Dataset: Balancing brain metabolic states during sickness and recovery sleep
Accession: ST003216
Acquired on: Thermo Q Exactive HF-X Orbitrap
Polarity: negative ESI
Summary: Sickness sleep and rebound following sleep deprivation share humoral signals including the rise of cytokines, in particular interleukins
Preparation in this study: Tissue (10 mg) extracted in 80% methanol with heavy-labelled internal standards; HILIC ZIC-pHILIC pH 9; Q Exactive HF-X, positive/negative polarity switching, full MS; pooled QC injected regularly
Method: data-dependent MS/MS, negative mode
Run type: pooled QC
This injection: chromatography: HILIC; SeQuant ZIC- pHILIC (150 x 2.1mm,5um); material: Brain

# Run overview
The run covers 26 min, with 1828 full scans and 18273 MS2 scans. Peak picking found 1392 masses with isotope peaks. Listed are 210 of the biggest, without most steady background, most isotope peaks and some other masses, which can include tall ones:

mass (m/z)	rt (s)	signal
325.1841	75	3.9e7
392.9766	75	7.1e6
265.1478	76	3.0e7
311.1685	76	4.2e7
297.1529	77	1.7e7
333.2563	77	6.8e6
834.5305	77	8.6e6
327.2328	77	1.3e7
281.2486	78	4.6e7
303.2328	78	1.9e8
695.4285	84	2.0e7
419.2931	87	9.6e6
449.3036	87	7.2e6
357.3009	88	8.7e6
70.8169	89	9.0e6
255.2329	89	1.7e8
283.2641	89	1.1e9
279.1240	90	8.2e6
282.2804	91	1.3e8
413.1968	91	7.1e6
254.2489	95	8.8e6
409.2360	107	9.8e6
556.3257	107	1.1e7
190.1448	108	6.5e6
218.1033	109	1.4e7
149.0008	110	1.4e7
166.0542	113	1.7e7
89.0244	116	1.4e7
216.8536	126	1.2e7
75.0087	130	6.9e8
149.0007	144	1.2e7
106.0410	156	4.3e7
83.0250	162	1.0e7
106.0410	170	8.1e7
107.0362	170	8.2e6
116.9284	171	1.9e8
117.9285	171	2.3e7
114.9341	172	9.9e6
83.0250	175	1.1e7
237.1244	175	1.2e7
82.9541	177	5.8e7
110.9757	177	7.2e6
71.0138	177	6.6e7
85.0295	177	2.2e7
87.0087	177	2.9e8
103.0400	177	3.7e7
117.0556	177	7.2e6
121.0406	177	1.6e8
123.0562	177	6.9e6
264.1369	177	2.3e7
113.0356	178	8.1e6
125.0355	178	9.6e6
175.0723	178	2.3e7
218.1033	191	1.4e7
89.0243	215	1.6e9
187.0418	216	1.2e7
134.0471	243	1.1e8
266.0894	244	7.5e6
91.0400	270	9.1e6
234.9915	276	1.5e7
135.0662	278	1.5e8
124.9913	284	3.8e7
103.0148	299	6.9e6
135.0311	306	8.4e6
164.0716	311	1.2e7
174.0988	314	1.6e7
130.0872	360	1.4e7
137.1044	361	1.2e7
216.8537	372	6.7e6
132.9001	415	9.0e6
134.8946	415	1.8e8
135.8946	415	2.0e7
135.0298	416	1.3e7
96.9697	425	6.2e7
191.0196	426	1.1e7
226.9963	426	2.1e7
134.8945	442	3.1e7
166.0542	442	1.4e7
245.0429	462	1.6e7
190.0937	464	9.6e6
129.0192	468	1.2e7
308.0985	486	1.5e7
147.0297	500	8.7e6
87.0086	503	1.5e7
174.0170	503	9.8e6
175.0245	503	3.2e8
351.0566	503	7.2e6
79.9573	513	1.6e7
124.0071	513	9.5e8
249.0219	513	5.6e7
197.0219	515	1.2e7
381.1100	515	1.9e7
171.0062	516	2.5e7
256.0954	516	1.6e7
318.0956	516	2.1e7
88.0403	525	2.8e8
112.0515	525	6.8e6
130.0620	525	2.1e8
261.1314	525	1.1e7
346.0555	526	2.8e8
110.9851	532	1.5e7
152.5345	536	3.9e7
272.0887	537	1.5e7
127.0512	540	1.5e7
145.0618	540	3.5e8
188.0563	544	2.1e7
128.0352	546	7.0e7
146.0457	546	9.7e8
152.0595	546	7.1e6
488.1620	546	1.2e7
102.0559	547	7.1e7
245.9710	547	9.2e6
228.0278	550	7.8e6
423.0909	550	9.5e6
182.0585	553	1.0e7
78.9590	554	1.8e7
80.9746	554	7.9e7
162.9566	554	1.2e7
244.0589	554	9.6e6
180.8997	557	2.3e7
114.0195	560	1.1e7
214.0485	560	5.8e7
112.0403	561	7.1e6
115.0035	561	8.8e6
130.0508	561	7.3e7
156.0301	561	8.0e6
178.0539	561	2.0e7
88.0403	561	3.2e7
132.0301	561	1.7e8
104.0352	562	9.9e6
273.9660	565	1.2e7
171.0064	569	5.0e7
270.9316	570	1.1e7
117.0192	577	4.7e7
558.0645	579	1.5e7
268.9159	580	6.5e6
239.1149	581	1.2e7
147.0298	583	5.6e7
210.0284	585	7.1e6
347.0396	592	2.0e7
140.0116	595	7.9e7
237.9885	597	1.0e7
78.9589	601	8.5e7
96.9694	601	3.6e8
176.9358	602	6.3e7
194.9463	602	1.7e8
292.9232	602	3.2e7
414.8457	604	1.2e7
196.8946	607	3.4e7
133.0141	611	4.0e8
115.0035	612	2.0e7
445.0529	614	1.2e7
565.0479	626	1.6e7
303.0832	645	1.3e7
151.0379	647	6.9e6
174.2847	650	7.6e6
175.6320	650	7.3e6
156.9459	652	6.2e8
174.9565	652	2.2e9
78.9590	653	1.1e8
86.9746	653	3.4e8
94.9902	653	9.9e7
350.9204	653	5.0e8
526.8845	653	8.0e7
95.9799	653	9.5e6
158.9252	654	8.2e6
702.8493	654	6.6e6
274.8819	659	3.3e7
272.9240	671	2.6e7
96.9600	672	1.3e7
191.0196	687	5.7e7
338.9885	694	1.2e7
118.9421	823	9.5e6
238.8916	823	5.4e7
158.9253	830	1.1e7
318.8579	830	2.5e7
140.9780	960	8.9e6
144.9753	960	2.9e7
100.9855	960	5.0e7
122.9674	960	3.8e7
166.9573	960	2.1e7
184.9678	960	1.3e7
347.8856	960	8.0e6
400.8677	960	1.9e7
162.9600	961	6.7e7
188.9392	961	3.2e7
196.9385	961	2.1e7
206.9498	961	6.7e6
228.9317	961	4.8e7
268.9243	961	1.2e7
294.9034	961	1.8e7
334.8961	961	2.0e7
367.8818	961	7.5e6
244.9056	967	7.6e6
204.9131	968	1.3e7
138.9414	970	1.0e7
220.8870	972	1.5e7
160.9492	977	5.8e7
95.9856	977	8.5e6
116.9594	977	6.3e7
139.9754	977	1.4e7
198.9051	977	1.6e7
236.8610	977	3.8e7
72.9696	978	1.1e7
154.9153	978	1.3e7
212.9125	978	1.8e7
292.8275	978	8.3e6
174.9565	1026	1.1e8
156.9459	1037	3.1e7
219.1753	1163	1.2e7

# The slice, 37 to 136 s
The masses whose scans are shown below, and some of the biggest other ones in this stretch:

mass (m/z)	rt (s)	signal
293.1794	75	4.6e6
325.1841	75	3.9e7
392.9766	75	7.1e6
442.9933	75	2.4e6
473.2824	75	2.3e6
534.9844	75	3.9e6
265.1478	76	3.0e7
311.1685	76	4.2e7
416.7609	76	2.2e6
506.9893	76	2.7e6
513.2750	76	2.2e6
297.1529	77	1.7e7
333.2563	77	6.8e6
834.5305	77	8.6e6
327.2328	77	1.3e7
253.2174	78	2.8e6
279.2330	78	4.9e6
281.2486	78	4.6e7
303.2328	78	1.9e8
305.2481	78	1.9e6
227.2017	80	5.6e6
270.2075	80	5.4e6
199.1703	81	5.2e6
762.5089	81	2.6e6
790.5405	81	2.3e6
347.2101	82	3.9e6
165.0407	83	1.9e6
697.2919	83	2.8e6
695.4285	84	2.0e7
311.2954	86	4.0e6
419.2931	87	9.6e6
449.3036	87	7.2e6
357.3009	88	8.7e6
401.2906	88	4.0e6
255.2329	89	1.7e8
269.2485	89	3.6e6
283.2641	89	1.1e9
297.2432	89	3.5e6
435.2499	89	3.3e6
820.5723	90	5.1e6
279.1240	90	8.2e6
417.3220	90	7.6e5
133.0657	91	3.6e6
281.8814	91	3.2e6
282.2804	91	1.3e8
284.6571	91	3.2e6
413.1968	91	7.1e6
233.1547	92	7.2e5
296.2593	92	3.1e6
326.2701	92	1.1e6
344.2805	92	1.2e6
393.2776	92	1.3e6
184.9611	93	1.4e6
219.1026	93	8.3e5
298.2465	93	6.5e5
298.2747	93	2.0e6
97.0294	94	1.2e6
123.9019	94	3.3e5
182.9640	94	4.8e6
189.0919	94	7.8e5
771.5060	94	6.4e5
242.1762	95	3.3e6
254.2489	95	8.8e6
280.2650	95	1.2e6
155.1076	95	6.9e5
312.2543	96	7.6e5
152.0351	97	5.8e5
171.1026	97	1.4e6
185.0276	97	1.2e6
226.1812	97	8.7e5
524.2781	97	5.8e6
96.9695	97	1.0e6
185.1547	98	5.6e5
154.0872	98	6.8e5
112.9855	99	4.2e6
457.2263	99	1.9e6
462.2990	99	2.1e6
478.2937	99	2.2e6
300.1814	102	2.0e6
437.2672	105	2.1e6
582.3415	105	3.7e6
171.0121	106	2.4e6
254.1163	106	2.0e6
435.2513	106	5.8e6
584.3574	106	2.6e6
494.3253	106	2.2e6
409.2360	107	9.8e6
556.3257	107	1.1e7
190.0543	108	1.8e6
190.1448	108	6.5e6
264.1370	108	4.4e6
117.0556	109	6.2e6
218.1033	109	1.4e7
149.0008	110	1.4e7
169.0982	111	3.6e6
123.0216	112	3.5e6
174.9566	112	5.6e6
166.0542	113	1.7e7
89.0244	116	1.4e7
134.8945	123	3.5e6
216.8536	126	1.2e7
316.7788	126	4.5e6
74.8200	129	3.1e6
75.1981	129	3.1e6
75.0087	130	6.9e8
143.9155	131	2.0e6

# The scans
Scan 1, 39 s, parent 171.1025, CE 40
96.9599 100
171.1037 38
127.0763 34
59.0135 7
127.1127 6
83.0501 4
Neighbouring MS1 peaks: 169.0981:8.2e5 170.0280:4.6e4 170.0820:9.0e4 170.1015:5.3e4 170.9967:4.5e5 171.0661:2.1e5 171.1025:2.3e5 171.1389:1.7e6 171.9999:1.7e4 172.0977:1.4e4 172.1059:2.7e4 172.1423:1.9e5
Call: Tentative composition C9H15O3-. The spectrum may be mixed.

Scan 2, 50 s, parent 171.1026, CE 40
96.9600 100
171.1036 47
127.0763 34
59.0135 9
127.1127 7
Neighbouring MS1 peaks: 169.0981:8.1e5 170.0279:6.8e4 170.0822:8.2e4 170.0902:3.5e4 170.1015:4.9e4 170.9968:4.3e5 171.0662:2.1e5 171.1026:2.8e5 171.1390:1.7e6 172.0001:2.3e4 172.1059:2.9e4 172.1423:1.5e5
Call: Tentative composition C9H15O3-. The spectrum may be mixed.

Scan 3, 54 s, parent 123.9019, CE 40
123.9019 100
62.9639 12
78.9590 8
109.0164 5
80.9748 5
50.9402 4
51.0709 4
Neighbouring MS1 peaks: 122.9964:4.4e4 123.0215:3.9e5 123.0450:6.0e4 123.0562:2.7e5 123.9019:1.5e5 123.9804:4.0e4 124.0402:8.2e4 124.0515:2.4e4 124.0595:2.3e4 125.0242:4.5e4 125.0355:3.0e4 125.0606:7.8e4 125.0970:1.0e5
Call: Reads as inorganic or metal-containing ion. Estimated probability 0.80. The spectrum may be mixed.

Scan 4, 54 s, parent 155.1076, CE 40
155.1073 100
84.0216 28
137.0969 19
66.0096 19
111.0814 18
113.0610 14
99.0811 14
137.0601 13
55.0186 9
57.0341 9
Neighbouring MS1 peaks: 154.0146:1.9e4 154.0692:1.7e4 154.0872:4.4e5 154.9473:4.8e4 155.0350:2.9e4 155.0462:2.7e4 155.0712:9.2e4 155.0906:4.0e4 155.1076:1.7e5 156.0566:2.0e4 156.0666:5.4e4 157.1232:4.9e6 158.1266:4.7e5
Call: Tentatively 4-Hydroxynonenal, CCCCCC(O)C=CC=O or a related isomer (C9H16O2, [M-H]-). Estimated probability 0.55. The spectrum may be mixed.
Annotated peaks:
  55.0186 = C3H3O-
  57.0341 = C3H5O- (C6H10O lost)
  99.0811 = C6H11O- (C3H4O lost)
  111.0814 = C7H11O- (C2H4O lost)
  113.0610 = C6H9O2- (C3H6 lost)
  137.0969 = C9H13O- (H2O lost)
  155.1073 = C9H15O2- precursor
Structure candidates for C9H16O2 [M-H]-, most likely first:
  4-Hydroxynonenal, CCCCCC(O)C=CC=O, p=0.29
  other, p=0.71

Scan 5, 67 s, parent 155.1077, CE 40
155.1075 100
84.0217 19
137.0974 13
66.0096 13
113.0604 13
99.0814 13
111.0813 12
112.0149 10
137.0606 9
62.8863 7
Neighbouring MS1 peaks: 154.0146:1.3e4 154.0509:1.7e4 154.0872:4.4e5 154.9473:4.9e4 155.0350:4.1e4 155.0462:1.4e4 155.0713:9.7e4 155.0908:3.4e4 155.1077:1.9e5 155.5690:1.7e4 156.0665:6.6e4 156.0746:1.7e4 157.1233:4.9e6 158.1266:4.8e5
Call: Tentatively 4-Hydroxynonenal, CCCCCC(O)C=CC=O or a related isomer (C9H16O2, [M-H]-). Estimated probability 0.55. The spectrum may be mixed.
Annotated peaks:
  99.0814 = C6H11O- (C3H4O lost)
  111.0813 = C7H11O- (C2H4O lost)
  113.0604 = C6H9O2- (C3H6 lost)
  137.0974 = C9H13O- (H2O lost)
  155.1075 = C9H15O2- precursor
Structure candidates for C9H16O2 [M-H]-, most likely first:
  4-Hydroxynonenal, CCCCCC(O)C=CC=O, p=0.15
  other, p=0.85

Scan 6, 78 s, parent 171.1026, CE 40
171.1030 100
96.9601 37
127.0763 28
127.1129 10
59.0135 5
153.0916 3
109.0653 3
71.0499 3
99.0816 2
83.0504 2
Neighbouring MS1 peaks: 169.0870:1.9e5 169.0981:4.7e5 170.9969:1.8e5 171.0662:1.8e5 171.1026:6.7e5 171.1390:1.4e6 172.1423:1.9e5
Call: Tentative composition C9H15O3-. Estimated probability 0.90. The spectrum may be mixed.
Annotated peaks:
  59.0135 = C2H3O2-
  71.0499 = C4H7O-
  83.0504 = C5H7O- (C4H8O2 lost)
  99.0816 = C6H11O- (C3H4O2 lost)
  109.0653 = C7H9O- (C2H6O2 lost)
  127.0763 = C7H11O2- (C2H4O lost)
  127.1129 = C8H15O- (CO2 lost)
  153.0916 = C9H13O2- (H2O lost)
  171.1030 = C9H15O3- precursor

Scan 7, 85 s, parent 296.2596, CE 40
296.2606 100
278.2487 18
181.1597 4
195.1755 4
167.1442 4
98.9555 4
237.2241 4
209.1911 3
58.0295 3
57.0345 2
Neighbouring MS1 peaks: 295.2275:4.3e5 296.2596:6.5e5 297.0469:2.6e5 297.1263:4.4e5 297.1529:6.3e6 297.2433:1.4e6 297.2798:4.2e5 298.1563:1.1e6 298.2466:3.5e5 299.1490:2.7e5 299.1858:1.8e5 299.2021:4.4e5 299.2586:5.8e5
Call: C18H34NO2-; most likely C18H35NO2 as [M-H]-. No structure assigned. Estimated probability 0.98.
Annotated peaks:
  57.0345 = C3H5O-
  58.0295 = C2H4NO-
  167.1442 = C11H19O-
  181.1597 = C12H21O-
  195.1755 = C13H23O-
  209.1911 = C14H25O- (C4H9NO lost)
  278.2487 = C18H32NO- (H2O lost)
  296.2606 = C18H34NO2- precursor

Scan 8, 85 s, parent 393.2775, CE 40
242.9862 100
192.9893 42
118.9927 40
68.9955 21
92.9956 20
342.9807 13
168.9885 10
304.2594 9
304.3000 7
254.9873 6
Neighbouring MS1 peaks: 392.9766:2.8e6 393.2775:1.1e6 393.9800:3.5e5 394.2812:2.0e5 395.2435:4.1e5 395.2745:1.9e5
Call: The ion is C21H42ClO4-. This ion alone may not settle the call. The spectrum may be mixed.

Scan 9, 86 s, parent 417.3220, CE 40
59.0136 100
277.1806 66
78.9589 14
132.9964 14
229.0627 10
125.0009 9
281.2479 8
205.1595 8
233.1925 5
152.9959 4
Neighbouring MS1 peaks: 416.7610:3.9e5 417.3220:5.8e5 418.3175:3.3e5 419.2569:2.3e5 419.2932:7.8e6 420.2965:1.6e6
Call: Tentatively the lipid MG 18:0 (C21H42O4, [M+CH3COO]-). This ion alone may not settle the call. Estimated probability 0.57.
Annotated peaks:
  59.0136 = C2H3O2-
  205.1595 = C14H21O-
  281.2479 = C18H33O2-

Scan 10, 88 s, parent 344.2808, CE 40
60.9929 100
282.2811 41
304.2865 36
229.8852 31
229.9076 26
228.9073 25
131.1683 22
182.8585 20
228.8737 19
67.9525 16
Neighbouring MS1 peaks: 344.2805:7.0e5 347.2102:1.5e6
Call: The ion is C19H38NO4-.

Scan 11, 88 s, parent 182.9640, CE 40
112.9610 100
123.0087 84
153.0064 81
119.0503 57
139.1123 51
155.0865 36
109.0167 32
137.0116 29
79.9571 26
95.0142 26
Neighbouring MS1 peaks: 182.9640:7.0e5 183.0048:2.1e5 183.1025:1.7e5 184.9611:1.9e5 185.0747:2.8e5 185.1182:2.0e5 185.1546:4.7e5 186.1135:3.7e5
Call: Formula: undetermined. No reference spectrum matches.

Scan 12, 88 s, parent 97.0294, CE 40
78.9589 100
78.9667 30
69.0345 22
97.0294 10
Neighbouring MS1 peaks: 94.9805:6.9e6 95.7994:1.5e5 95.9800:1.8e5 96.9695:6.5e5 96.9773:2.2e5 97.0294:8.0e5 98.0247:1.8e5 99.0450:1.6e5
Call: Tentative composition C5H5O2-. This ion alone may not settle the call. Much of the strong signal is not assigned to this ion. The spectrum may be mixed.

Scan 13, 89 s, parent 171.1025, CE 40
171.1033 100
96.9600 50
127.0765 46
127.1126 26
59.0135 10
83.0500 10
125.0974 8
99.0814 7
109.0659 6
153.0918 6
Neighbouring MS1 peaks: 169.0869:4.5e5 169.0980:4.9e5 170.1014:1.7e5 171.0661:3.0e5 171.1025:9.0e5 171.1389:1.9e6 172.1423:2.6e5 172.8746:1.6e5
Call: Tentative composition C9H15O3-. Estimated probability 0.90. The spectrum may be mixed.
Annotated peaks:
  59.0135 = C2H3O2-
  83.0500 = C5H7O- (C4H8O2 lost)
  99.0814 = C6H11O- (C3H4O2 lost)
  109.0659 = C7H9O- (C2H6O2 lost)
  125.0974 = C8H13O- (CH2O2 lost)
  127.0765 = C7H11O2- (C2H4O lost)
  127.1126 = C8H15O- (CO2 lost)
  153.0918 = C9H13O2- (H2O lost)
  171.1033 = C9H15O3- precursor

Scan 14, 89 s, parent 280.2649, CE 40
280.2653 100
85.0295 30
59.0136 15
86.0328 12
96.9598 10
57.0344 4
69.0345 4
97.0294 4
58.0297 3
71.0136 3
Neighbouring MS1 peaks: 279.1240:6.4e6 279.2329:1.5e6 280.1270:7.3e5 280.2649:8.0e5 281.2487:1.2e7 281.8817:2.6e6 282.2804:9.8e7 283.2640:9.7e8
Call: Tentative composition C18H34NO-. This ion alone may not settle the call.

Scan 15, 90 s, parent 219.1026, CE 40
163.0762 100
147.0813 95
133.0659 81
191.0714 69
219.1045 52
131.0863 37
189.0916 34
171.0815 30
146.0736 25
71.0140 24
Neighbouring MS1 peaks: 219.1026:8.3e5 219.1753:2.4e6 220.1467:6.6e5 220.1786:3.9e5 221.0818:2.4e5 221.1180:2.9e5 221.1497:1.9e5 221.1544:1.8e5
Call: C13H15O3-; most likely C13H16O3 as [M-H]-. No structure assigned. Estimated probability 0.81. The spectrum may be mixed.
Annotated peaks:
  71.0140 = C3H3O2-
  131.0863 = C10H11- (C3H4O3 lost)
  133.0659 = C9H9O- (C4H6O2 lost)
  146.0736 = C10H10O-•
  147.0813 = C10H11O- (C3H4O2 lost)
  163.0762 = C10H11O2- (C3H4O lost)
  171.0815 = C12H11O- (CH4O2 lost)
  189.0916 = C12H13O2- (CH2O lost)
  191.0714 = C11H11O3- (C2H4 lost)
  219.1045 = C13H15O3- precursor

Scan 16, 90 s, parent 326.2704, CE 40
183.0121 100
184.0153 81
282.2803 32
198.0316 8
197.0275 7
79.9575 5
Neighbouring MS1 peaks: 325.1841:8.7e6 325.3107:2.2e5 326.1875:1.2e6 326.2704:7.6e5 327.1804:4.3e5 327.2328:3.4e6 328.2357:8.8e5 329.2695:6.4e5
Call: Tentative composition C19H36NO3-. This ion alone may not settle the call. The spectrum may be mixed.

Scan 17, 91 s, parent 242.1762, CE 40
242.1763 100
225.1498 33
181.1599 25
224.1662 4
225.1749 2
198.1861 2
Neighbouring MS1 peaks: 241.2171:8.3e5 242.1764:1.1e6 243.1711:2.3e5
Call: C13H24NO3-; most likely C13H25NO3 as [M-H]-. No structure assigned. Estimated probability 1.00. Class: Fatty Acyls.
Annotated peaks:
  181.1599 = C12H21O- (CH3NO2 lost)
  198.1861 = C12H24NO- (CO2 lost)
  224.1662 = C13H22NO2- (H2O lost)
  225.1498 = C13H21O3- (NH3 lost)
  242.1763 = C13H24NO3- precursor
Structure candidates for C13H25NO3 [M-H]-, most likely first:
  13-amino-13-oxotridecanoic acid, NC(=O)CCCCCCCCCCCC(=O)O (in silico), p=0.17
  other, p=0.83

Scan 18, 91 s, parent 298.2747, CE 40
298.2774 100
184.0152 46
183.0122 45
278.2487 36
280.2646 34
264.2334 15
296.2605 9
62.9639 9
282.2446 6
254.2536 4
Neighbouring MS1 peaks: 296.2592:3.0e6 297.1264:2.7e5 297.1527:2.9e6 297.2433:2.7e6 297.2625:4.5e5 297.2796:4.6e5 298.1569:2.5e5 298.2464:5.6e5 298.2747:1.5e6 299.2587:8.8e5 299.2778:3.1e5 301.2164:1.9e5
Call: Mass differences fit H2O to 280.2646. Formula: undetermined. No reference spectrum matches.

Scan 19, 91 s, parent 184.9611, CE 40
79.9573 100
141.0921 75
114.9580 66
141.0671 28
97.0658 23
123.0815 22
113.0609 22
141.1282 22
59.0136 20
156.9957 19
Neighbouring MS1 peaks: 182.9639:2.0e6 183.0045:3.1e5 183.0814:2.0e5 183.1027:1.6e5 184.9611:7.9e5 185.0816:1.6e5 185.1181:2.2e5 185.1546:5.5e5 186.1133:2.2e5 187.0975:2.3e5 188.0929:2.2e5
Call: Formula: undetermined. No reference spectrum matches. The spectrum may be mixed.

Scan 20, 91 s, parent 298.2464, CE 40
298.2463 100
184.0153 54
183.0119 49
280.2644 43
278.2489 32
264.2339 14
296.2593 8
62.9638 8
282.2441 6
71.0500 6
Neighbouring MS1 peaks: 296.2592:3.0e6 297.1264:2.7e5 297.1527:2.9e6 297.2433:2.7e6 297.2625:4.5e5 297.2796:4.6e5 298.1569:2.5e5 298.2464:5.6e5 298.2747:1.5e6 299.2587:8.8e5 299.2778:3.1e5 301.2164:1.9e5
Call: The ion is C18H33O3-. The selected precursor is its M+1 isotope peak. The spectrum may be mixed.

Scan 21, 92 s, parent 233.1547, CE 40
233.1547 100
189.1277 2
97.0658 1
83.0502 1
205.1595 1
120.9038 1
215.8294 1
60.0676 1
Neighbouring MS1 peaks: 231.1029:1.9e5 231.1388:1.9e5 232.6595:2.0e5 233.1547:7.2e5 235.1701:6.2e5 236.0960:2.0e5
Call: The ion is C15H21O2-. Estimated probability 0.99.
Annotated peaks:
  83.0502 = C5H7O-
  97.0658 = C6H9O-
  189.1277 = C13H17O- (C2H4O lost)
  205.1595 = C14H21O- (CO lost)
  233.1547 = C15H21O2- precursor

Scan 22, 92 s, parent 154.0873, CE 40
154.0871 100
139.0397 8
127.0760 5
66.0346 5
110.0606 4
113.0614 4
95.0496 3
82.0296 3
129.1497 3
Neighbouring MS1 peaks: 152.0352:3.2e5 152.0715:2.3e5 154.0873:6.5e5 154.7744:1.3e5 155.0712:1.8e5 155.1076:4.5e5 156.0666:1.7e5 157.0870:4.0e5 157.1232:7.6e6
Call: C8H12NO2-; most likely C8H13NO2 as [M-H]-. No structure assigned. Estimated probability 0.84.
Annotated peaks:
  66.0346 = C4H4N- (C4H8O2 lost)
  82.0296 = C4H4NO- (C4H8O lost)
  95.0496 = C6H7O- (C2H5NO lost)
  110.0606 = C6H8NO- (C2H4O lost)
  113.0614 = C6H9O2- (C2H3N lost)
  127.0760 = C7H11O2- (HCN lost)
  154.0871 = C8H12NO2- precursor

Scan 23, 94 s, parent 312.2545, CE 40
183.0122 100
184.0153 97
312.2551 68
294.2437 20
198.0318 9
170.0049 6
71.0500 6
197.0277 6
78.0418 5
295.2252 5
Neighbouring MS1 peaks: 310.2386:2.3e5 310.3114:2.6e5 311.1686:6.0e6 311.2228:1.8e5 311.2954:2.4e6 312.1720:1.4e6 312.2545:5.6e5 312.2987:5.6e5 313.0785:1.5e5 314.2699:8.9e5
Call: Tentative composition C18H34NO3-. The spectrum may be mixed.

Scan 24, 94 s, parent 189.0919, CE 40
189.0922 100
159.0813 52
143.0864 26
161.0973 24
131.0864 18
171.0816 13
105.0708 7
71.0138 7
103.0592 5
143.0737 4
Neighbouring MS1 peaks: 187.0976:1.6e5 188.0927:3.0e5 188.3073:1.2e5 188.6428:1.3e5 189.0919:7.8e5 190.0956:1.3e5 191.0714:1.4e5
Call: The ion is C12H13O2-. Estimated probability 1.00. Class: Benzene and substituted derivatives.
Annotated peaks:
  71.0138 = C3H3O2-
  105.0708 = C8H9- (C4H4O2 lost)
  131.0864 = C10H11- (C2H2O2 lost)
  143.0864 = C11H11- (CH2O2 lost)
  159.0813 = C11H11O- (CH2O lost)
  161.0973 = C11H13O- (CO lost)
  171.0816 = C12H11O- (H2O lost)
  189.0922 = C12H13O2- precursor

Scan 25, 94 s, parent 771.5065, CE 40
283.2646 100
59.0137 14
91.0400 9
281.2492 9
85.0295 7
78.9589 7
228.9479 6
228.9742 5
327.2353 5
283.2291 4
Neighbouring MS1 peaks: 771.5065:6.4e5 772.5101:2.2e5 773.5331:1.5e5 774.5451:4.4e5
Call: Formula: undetermined. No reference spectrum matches.

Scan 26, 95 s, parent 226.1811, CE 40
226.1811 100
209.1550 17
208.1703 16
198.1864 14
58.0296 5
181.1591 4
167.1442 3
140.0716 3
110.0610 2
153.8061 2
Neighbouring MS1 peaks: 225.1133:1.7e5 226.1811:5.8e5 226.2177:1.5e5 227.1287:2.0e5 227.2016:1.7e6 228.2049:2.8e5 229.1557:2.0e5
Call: The ion is C13H24NO2-. Estimated probability 0.98. Class: Fatty Acyls.
Annotated peaks:
  58.0296 = C2H4NO-
  110.0610 = C6H8NO-
  140.0716 = C7H10NO2- (C6H14 lost)
  167.1442 = C11H19O- (C2H5NO lost)
  181.1591 = C12H21O- (CH3NO lost)
  198.1864 = C12H24NO- (CO lost)
  208.1703 = C13H22NO- (H2O lost)
  209.1550 = C13H21O2- (NH3 lost)
  226.1811 = C13H24NO2- precursor

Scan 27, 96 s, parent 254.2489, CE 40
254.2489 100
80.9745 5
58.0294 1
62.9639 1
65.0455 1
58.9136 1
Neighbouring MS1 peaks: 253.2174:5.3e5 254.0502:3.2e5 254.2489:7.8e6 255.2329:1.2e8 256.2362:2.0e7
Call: Tentative composition C16H32NO-. This scan alone may not settle the call.

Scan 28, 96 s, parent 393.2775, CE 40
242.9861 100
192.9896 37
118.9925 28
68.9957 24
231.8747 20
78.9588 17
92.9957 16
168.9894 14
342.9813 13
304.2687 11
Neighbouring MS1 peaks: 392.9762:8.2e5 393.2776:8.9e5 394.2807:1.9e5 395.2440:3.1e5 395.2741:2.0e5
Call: Elutes with scan 9, and together they fit one molecule, C21H42O4, as [M+CH3COO]- there and [M+Cl]- here. Going by this scan only: Tentative composition C20H42O5P-. This ion alone may not settle the call.

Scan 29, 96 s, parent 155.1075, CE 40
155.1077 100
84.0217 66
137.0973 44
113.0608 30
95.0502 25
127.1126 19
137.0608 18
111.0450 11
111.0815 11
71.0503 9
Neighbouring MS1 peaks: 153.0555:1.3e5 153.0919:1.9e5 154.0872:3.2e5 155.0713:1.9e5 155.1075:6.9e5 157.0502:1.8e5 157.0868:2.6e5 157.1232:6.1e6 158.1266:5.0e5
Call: The ion is C9H15O2-. Estimated probability 1.00.
Annotated peaks:
  71.0503 = C4H7O- (C5H8O lost)
  95.0502 = C6H7O- (C3H8O lost)
  111.0450 = C6H7O2- (C3H8 lost)
  111.0815 = C7H11O- (C2H4O lost)
  113.0608 = C6H9O2- (C3H6 lost)
  127.1126 = C8H15O- (CO lost)
  137.0973 = C9H13O- (H2O lost)
  155.1077 = C9H15O2- precursor

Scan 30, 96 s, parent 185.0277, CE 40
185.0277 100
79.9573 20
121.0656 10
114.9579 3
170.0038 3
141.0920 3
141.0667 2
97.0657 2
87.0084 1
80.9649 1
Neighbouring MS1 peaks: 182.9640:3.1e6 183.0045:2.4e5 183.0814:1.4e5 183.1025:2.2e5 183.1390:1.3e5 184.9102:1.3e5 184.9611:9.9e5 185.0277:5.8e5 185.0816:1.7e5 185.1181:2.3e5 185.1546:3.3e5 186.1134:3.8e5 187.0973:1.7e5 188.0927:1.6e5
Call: The ion is C8H9O3S-. Estimated probability 0.91. Class: Benzene and substituted derivatives.
Annotated peaks:
  80.9649 = HO3S-
  87.0084 = C3H3O3- (C5H6S lost)
  97.0657 = C6H9O- (C2O2S lost)
  121.0656 = C8H9O- (O2S lost)
  170.0038 = C7H6O3S-•
  185.0277 = C8H9O3S- precursor

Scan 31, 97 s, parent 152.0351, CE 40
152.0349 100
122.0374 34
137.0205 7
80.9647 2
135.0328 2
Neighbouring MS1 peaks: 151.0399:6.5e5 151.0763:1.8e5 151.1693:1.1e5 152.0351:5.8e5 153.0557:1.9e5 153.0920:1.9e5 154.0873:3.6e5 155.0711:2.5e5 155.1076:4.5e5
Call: C7H6NO3-; most likely C7H7NO3 as [M-H]-. No structure assigned.

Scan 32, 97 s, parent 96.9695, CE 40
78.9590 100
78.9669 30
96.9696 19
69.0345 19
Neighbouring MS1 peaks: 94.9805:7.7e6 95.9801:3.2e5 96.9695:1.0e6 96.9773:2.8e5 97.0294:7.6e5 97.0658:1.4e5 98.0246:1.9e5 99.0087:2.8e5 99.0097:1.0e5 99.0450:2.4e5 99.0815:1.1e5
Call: Mass differences fit H2O to 78.9590. Formula: undetermined. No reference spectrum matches. The spectrum may be mixed.

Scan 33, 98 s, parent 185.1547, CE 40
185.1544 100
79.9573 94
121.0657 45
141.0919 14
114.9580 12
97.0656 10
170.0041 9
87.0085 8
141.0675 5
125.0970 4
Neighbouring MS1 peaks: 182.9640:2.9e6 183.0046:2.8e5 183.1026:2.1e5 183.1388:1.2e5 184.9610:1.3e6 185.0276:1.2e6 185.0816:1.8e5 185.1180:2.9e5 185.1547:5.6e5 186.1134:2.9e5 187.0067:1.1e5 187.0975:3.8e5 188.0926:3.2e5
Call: C11H21O2-; most likely C11H22O2 as [M-H]-. No structure assigned. The spectrum may be mixed.

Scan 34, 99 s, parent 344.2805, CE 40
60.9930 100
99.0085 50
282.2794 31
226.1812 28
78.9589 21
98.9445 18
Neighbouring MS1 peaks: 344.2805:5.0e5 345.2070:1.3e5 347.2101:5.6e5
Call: Tentative composition C19H38NO4-. Estimated probability 0.85.
Annotated peaks:
  60.9930 = CHO3-
  99.0085 = C4H3O3-
  226.1812 = C13H24NO2-
  282.2794 = C18H36NO- (CH2O3 lost)

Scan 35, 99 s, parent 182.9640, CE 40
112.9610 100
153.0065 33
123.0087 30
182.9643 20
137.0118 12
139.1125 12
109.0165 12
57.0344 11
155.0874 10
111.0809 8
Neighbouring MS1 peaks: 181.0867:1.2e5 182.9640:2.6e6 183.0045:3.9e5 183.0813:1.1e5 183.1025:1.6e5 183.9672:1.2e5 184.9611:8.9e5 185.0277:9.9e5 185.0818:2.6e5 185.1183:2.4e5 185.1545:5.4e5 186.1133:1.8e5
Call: Formula: undetermined. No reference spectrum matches.

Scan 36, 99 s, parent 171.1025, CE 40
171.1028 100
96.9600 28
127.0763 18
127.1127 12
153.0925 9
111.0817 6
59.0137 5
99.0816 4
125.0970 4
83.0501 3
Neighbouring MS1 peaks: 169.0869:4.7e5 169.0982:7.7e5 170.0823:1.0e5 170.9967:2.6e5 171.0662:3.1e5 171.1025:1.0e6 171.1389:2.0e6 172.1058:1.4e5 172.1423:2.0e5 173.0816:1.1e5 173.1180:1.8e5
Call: Tentative composition C9H15O3-. Possibly formed in the source. Estimated probability 0.90. The spectrum may be mixed.
Annotated peaks:
  59.0137 = C2H3O2-
  83.0501 = C5H7O- (C4H8O2 lost)
  99.0816 = C6H11O- (C3H4O2 lost)
  111.0817 = C7H11O- (C2H4O2 lost)
  125.0970 = C8H13O- (CH2O2 lost)
  127.0763 = C7H11O2- (C2H4O lost)
  127.1127 = C8H15O- (CO2 lost)
  153.0925 = C9H13O2- (H2O lost)
  171.1028 = C9H15O3- precursor

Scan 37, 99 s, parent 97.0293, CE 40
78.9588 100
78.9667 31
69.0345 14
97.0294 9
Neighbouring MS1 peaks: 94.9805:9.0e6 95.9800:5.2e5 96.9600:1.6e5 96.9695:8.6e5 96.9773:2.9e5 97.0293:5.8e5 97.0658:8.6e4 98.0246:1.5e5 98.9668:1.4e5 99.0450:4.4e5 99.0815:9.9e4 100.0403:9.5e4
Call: Tentative composition C5H5O2-. This ion alone may not settle the call. Much of the strong signal is not assigned to this ion. The spectrum may be mixed.

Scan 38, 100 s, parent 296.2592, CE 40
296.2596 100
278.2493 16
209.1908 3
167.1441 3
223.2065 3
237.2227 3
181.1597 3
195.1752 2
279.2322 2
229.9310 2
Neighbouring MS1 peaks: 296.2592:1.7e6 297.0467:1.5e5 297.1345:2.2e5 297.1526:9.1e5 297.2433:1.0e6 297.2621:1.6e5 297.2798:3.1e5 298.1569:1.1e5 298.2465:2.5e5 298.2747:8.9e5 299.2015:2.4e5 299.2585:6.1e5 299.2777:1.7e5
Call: The ion is C18H34NO2-. Estimated probability 1.00.
Annotated peaks:
  167.1441 = C11H19O-
  181.1597 = C12H21O-
  195.1752 = C13H23O-
  209.1908 = C14H25O- (C4H9NO lost)
  223.2065 = C15H27O- (C3H7NO lost)
  237.2227 = C16H29O- (C2H5NO lost)
  278.2493 = C18H32NO- (H2O lost)
  279.2322 = C18H31O2- (NH3 lost)
  296.2596 = C18H34NO2- precursor

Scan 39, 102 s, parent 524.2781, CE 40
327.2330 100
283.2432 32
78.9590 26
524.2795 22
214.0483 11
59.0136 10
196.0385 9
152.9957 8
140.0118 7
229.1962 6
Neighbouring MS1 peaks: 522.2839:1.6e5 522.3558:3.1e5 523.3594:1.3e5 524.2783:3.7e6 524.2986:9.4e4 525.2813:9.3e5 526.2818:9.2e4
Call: Level 3: LPE 22:6 | C27H44NO7P | [M-H]-.
Annotated peaks:
  59.0136 = C2H3O2-
  78.9590 = O3P-
  140.0118 = C2H7NO4P-
  152.9957 = C3H6O5P-
  196.0385 = C5H11NO5P-
  214.0483 = C5H13NO6P-
  229.1962 = C17H25-
  283.2432 = C21H31-
  327.2330 = C22H31O2-
  524.2795 = C27H43NO7P- precursor

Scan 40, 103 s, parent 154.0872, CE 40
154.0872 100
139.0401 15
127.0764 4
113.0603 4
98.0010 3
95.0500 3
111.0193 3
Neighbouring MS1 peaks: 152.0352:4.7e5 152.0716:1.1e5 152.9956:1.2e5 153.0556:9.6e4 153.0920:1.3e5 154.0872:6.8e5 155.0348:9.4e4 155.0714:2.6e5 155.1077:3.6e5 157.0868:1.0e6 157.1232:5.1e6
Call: Tentative composition C8H12NO2-.

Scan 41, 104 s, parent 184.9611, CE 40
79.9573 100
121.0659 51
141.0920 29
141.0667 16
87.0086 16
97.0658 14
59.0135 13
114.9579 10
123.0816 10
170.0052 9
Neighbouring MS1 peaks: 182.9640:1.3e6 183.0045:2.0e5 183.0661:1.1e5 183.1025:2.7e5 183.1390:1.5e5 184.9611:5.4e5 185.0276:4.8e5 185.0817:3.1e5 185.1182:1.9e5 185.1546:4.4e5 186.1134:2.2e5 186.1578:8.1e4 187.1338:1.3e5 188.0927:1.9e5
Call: Formula: undetermined. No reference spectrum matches. The spectrum may be mixed.

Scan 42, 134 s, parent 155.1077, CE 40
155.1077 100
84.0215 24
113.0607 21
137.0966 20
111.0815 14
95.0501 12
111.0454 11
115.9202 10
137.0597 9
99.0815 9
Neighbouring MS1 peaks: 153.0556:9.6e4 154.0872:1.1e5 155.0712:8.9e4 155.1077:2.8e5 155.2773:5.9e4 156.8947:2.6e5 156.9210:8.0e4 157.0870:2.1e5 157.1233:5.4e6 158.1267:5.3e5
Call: C9H15O2-; most likely C9H16O2 as [M-H]-. No structure assigned. Estimated probability 0.98. Class: Fatty Acyls.
Annotated peaks:
  95.0501 = C6H7O- (C3H8O lost)
  99.0815 = C6H11O- (C3H4O lost)
  111.0454 = C6H7O2- (C3H8 lost)
  111.0815 = C7H11O- (C2H4O lost)
  113.0607 = C6H9O2- (C3H6 lost)
  137.0966 = C9H13O- (H2O lost)
  155.1077 = C9H15O2- precursor
Structure candidates for C9H16O2 [M-H]-, most likely first:
  4-Hydroxynonenal, CCCCCC(O)C=CC=O, p=0.26
  other, p=0.74

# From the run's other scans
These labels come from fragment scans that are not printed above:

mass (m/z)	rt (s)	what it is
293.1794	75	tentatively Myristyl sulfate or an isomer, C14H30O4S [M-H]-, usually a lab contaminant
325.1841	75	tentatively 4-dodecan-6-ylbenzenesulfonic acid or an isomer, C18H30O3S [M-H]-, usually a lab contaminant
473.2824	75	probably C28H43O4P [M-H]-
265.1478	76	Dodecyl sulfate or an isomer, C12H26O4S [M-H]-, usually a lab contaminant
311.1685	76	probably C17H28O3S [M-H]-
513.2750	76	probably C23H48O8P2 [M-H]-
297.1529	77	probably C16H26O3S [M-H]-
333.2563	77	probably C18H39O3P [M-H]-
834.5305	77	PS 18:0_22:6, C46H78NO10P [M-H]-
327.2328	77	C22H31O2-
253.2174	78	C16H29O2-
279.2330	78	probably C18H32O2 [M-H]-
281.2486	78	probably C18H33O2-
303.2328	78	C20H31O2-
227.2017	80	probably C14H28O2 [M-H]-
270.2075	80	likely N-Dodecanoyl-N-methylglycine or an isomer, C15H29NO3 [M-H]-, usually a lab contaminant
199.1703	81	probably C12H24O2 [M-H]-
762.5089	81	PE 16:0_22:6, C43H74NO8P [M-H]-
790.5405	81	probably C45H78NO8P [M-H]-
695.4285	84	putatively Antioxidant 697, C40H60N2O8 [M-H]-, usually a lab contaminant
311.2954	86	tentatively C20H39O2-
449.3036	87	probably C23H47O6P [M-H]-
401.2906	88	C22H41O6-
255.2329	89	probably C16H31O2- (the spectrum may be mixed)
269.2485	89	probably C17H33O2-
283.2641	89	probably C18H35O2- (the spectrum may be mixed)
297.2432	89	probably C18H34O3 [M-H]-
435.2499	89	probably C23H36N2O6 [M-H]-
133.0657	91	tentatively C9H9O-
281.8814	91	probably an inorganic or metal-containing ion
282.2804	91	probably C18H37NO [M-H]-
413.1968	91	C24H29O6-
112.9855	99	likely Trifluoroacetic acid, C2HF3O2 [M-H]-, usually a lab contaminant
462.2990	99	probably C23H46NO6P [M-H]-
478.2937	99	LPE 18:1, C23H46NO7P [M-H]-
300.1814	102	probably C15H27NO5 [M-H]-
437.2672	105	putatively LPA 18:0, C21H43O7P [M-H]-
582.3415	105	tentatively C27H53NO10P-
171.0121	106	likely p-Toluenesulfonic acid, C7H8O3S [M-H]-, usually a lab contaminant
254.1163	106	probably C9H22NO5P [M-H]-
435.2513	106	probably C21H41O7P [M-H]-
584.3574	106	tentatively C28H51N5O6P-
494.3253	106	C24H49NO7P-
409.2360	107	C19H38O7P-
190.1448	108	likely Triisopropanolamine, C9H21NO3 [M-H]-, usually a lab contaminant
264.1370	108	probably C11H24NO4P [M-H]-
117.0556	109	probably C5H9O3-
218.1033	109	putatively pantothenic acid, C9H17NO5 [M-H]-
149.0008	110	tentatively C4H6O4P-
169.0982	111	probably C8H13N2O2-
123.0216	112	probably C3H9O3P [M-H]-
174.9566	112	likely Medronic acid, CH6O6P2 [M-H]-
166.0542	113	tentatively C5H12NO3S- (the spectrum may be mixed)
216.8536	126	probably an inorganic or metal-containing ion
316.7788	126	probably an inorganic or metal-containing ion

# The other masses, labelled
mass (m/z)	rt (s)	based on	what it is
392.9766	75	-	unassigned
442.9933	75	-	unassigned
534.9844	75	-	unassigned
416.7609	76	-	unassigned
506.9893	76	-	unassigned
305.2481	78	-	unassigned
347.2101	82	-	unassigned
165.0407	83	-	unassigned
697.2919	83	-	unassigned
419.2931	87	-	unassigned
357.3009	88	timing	probably [M-H]- of the molecule that gives 417.3220 (tentatively MG 18:0)
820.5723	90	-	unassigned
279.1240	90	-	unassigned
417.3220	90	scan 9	tentatively MG 18:0, C21H42O4 [M+CH3COO]-
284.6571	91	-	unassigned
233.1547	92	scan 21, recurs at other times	C15H21O2- (perhaps background, or a peak's tail)
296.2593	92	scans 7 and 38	probably C18H35NO2 [M-H]-
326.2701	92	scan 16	tentatively C19H36NO3- (the spectrum may be mixed)
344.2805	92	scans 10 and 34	probably C19H38NO4-
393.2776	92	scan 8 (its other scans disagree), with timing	probably [M+Cl]- of the molecule that gives 417.3220 (tentatively MG 18:0)
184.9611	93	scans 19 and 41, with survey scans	probably an isotope peak of 182.9640
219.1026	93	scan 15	probably C13H16O3 [M-H]- (the spectrum may be mixed)
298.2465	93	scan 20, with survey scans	probably an isotope peak of 297.2432
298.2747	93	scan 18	unassigned
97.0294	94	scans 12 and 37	tentatively C5H5O2- (the spectrum may be mixed)
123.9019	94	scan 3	probably an inorganic or metal-containing ion
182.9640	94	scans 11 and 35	unassigned
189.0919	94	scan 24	C12H13O2-
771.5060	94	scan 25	unassigned
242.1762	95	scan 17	probably C13H25NO3 [M-H]-
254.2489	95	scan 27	tentatively C16H32NO-
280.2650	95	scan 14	tentatively C18H34NO-
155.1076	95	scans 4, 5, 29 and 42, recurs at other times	tentatively 4-Hydroxynonenal or an isomer, C9H16O2 [M-H]- (the spectrum may be mixed) (perhaps background, or a peak's tail)
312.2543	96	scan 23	tentatively C18H34NO3- (the spectrum may be mixed)
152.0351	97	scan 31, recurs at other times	probably C7H7NO3 [M-H]- (perhaps background, or a peak's tail)
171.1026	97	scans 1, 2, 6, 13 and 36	tentatively C9H15O3- (the spectrum may be mixed)
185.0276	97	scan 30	C8H9O3S-
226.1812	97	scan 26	C13H24NO2-
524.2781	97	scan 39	LPE 22:6, C27H44NO7P [M-H]-
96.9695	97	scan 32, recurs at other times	unassigned (perhaps background, or a peak's tail)
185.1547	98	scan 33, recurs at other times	probably C11H22O2 [M-H]- (the spectrum may be mixed) (perhaps background, or a peak's tail)
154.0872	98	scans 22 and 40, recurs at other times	probably C8H13NO2 [M-H]- (perhaps background, or a peak's tail)
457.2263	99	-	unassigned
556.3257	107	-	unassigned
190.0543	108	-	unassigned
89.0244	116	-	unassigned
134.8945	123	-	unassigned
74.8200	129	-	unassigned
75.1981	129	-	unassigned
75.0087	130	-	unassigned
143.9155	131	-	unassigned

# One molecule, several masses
- At 90 s, 3 masses probably come from one molecule, tentatively MG 18:0 (C21H42O4): 417.3220 [M+CH3COO]-, 357.3009 [M-H]- and 393.2776 [M+Cl]-.